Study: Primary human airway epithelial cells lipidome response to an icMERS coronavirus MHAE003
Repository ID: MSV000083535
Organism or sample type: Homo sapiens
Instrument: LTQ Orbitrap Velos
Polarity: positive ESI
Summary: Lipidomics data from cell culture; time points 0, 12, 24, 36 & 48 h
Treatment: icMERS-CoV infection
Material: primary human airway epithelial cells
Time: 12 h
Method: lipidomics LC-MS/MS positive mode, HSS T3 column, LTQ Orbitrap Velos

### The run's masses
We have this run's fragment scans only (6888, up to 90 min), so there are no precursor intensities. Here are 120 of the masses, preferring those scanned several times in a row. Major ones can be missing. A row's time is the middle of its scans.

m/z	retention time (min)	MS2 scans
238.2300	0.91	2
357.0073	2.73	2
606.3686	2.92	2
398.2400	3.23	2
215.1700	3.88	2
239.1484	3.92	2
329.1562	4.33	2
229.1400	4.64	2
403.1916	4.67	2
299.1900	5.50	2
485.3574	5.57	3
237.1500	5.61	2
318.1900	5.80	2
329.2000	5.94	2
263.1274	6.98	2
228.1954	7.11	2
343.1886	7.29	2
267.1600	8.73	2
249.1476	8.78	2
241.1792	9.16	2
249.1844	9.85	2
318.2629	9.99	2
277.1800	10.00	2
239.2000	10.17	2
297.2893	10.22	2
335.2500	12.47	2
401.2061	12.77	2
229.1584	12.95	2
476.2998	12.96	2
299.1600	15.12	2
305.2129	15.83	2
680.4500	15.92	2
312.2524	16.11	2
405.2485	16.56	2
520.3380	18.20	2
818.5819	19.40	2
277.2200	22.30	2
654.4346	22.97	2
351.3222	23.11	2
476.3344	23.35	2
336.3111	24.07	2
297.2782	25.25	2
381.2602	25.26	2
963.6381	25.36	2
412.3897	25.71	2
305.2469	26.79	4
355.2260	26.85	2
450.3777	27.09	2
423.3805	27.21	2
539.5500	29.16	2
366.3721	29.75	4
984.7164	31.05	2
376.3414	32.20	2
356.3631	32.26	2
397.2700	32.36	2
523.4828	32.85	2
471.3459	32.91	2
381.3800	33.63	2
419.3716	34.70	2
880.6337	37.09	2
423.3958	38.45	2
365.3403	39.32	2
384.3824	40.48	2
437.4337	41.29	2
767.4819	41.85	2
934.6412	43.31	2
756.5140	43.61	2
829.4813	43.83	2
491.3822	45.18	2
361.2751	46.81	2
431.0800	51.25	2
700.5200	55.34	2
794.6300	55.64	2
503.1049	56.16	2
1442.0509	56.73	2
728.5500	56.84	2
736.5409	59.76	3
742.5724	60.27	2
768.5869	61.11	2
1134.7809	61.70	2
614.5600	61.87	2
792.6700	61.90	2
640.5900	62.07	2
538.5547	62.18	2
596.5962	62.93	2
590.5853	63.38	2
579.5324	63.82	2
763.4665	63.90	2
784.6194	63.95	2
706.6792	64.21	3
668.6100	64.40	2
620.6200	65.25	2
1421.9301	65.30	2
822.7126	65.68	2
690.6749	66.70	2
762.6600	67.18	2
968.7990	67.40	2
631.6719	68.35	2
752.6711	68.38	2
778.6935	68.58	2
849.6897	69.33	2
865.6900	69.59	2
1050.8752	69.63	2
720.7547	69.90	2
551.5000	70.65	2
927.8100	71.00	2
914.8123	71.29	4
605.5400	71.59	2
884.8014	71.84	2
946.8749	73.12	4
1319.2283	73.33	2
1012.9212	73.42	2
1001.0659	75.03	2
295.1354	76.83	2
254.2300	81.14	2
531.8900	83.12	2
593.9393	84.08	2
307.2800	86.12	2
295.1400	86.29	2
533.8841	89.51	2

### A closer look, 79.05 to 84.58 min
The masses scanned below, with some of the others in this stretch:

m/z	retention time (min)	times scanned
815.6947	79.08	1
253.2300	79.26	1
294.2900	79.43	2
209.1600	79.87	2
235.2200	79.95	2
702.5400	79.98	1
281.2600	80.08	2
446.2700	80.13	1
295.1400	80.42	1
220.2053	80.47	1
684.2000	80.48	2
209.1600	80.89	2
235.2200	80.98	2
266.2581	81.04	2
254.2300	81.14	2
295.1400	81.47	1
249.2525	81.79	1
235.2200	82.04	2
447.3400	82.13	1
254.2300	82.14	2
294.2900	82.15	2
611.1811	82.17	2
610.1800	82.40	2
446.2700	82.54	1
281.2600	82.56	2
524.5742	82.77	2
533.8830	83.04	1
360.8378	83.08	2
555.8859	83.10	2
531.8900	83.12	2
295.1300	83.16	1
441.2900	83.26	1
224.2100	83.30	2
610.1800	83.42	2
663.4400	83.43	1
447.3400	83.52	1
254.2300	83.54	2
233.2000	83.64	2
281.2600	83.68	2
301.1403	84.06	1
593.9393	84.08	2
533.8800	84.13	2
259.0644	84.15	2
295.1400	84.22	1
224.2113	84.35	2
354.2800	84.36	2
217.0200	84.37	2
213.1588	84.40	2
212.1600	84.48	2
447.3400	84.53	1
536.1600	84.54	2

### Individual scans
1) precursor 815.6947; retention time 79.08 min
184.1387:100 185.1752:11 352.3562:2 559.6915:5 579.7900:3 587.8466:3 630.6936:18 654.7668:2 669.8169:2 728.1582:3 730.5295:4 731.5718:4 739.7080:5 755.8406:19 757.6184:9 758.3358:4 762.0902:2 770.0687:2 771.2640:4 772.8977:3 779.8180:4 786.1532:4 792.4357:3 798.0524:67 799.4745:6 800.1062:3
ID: Best ion formula, uncertain: C47H96N2O6P+. A better scan would help confirm this.

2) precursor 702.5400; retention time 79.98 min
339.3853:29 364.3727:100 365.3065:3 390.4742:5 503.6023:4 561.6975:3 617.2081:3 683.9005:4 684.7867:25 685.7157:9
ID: Best ion formula, uncertain: C39H77NO7P+.

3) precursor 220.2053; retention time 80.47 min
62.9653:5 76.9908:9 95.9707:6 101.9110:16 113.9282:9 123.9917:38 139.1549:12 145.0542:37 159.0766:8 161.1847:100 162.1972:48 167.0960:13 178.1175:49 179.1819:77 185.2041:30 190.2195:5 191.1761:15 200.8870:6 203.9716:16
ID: Best ion formula, uncertain: C15H26N+. A better scan would help confirm this. Some main peaks are unassigned, so the spectrum may be mixed.

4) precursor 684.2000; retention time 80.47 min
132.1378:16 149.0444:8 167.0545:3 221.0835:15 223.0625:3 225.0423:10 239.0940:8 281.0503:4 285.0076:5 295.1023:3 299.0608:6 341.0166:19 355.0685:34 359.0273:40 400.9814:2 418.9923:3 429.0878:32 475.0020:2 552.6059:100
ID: Reads as siloxane background ion.

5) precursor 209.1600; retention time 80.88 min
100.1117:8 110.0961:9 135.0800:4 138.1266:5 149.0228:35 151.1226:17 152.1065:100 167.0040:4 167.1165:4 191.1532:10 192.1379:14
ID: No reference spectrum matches. Formula: undetermined.

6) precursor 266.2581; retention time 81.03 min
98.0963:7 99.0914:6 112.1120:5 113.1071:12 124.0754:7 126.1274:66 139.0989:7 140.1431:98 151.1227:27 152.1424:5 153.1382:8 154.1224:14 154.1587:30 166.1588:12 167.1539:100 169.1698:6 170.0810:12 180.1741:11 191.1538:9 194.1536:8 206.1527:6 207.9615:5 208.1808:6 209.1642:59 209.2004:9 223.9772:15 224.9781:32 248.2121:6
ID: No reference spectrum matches. Ranked ion formulas (unconfirmed): C16H32N3+, score 0.14. Small ions: 169.1698 C10H21N2+, 167.1539 C10H19N2+, 166.1588 C11H20N+, 154.1587 C10H20N+, 153.1382 C9H17N2+, 152.1424 C10H18N+, 151.1227 C9H15N2+, 140.1431 C9H18N+, 126.1274 C8H16N+, 113.1071 C6H13N2+, 112.1120 C7H14N+, 99.0914 C5H11N2+, 98.0963 C6H12N+.

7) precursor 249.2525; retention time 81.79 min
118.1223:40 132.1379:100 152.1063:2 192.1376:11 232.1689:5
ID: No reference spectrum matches. Formula: undetermined. Small ions: 132.1379 C7H18NO+, 118.1223 C6H16NO+.

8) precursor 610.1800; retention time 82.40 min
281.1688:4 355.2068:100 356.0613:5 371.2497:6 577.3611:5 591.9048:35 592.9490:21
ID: Reads as siloxane background ion. A better scan would help confirm this.

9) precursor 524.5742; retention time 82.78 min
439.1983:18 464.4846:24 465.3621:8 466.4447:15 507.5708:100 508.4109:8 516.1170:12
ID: Best ion formula, uncertain: C35H74NO+.

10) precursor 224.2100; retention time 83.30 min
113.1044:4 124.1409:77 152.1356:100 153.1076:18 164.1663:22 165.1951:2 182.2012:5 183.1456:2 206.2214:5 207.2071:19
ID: Composition C13H26N3+; not identified further. A better scan would help confirm this. Some main peaks are unassigned, so the spectrum may be mixed.

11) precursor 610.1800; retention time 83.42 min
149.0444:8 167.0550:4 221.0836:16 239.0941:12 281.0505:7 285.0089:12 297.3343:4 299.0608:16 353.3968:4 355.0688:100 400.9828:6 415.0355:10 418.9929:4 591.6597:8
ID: Reads as siloxane background ion.

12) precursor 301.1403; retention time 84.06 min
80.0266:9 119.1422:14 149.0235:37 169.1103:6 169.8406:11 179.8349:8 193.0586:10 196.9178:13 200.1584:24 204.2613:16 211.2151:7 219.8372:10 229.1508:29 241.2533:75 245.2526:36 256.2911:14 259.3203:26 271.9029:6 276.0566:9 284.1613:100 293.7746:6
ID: Best ion formula, uncertain: C16H22NaO4+.

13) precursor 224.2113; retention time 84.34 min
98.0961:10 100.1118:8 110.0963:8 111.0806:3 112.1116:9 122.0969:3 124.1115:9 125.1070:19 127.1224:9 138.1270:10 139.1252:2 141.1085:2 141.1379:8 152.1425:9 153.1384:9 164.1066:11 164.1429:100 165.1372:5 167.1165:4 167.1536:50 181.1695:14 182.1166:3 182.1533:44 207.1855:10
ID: Likely formula C13H25N3 ([M+H]+, ion C13H26N3+).
Assigned peaks:
98.0961 C6H12N+
100.1118 C6H14N+
110.0963 C7H12N+
112.1116 C7H14N+
124.1115 C8H14N+
125.1070 C7H13N2+ (C6H13N lost)
127.1224 C7H15N2+ (C6H11N lost)
138.1270 C9H16N+ (C4H10N2 lost)
141.1379 C8H17N2+ (C5H9N lost)
152.1425 C10H18N+ (C3H8N2 lost)
153.1384 C9H17N2+ (C4H9N lost)
164.1429 C11H18N+ (C2H8N2 lost)
165.1372 C10H17N2+ (C3H9N lost)
167.1536 C10H19N2+ (C3H7N lost)
181.1695 C11H21N2+ (C2H5N lost)
207.1855 C13H23N2+ (NH3 lost)
Chance of each structure for C13H25N3 [M+H]+:
CC(C)C1N2CC3(C)CN1CC(C)(C2)C3N (0.11)
other (0.89)

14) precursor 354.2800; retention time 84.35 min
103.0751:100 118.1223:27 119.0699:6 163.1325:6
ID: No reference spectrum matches. Formula: undetermined. Small ions: 163.1325 C8H19O3+, 119.0699 C5H11O3+, 118.1223 C6H16NO+.

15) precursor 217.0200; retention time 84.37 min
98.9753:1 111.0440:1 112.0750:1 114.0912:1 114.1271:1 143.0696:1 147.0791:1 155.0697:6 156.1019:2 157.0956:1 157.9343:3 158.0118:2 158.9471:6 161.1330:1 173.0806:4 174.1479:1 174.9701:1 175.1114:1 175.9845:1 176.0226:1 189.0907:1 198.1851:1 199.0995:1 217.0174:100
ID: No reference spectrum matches. Formula: undetermined.

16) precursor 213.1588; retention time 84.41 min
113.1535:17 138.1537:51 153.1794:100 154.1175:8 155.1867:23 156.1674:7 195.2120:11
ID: Composition C11H21N2O2+; not identified further. A better scan would help confirm this. Some main peaks are unassigned, so the spectrum may be mixed.

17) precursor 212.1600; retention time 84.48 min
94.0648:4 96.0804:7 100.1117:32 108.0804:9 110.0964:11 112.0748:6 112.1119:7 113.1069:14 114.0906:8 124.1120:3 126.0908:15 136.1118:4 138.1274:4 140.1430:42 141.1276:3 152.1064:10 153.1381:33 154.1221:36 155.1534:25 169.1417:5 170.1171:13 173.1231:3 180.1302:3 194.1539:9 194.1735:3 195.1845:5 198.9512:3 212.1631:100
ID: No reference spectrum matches. Formula: undetermined. Small ions: 100.1117 C6H14N+.

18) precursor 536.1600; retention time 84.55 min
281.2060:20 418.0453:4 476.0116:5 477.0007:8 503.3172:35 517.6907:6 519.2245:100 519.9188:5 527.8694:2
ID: Reads as siloxane background ion. A better scan would help confirm this.

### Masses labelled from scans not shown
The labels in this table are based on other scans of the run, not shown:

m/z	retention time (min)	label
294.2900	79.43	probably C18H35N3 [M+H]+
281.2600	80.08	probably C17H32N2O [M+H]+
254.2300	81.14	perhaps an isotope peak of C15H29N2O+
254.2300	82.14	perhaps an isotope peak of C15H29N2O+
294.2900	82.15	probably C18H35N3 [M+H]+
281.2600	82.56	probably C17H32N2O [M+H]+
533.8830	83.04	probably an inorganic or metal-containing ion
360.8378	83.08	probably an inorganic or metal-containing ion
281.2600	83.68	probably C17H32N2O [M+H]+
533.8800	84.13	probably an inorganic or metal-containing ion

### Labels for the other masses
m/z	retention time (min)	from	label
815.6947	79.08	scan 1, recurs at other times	tentatively C47H96N2O6P+ (perhaps background, or a peak's tail)
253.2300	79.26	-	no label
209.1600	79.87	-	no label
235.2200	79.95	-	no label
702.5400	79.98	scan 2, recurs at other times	tentatively C39H77NO7P+ (perhaps background, or a peak's tail)
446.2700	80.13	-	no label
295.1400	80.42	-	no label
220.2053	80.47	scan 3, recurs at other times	tentatively C15H26N+ (the spectrum may be mixed) (perhaps background, or a peak's tail)
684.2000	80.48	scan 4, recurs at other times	probably a siloxane background ion (perhaps background, or a peak's tail)
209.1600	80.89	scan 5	no label
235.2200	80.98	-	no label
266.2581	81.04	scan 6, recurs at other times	no label (perhaps background, or a peak's tail)
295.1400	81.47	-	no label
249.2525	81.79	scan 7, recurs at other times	no label (perhaps background, or a peak's tail)
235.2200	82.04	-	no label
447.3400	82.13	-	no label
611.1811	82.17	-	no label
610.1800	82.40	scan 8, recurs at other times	probably a siloxane background ion (perhaps background, or a peak's tail)
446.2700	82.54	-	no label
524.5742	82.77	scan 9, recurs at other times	tentatively C35H74NO+ (perhaps background, or a peak's tail)
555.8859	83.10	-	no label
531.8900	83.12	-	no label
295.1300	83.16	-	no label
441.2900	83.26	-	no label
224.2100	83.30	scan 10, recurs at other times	probably C13H26N3+ (the spectrum may be mixed) (perhaps background, or a peak's tail)
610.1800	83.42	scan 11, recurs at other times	probably a siloxane background ion (perhaps background, or a peak's tail)
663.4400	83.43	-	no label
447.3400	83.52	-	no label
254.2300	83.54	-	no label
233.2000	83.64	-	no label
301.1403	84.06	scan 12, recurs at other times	tentatively C16H22NaO4+ (perhaps background, or a peak's tail)
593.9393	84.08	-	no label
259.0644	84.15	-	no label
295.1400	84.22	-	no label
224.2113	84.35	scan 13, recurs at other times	probably C13H25N3 [M+H]+ (perhaps background, or a peak's tail)
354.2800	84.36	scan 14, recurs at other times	no label (perhaps background, or a peak's tail)
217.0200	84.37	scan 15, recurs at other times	no label (perhaps background, or a peak's tail)
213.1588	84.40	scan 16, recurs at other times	probably C11H21N2O2+ (the spectrum may be mixed) (perhaps background, or a peak's tail)
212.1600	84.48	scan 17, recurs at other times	no label (perhaps background, or a peak's tail)
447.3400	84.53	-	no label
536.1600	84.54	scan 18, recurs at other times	probably a siloxane background ion (perhaps background, or a peak's tail)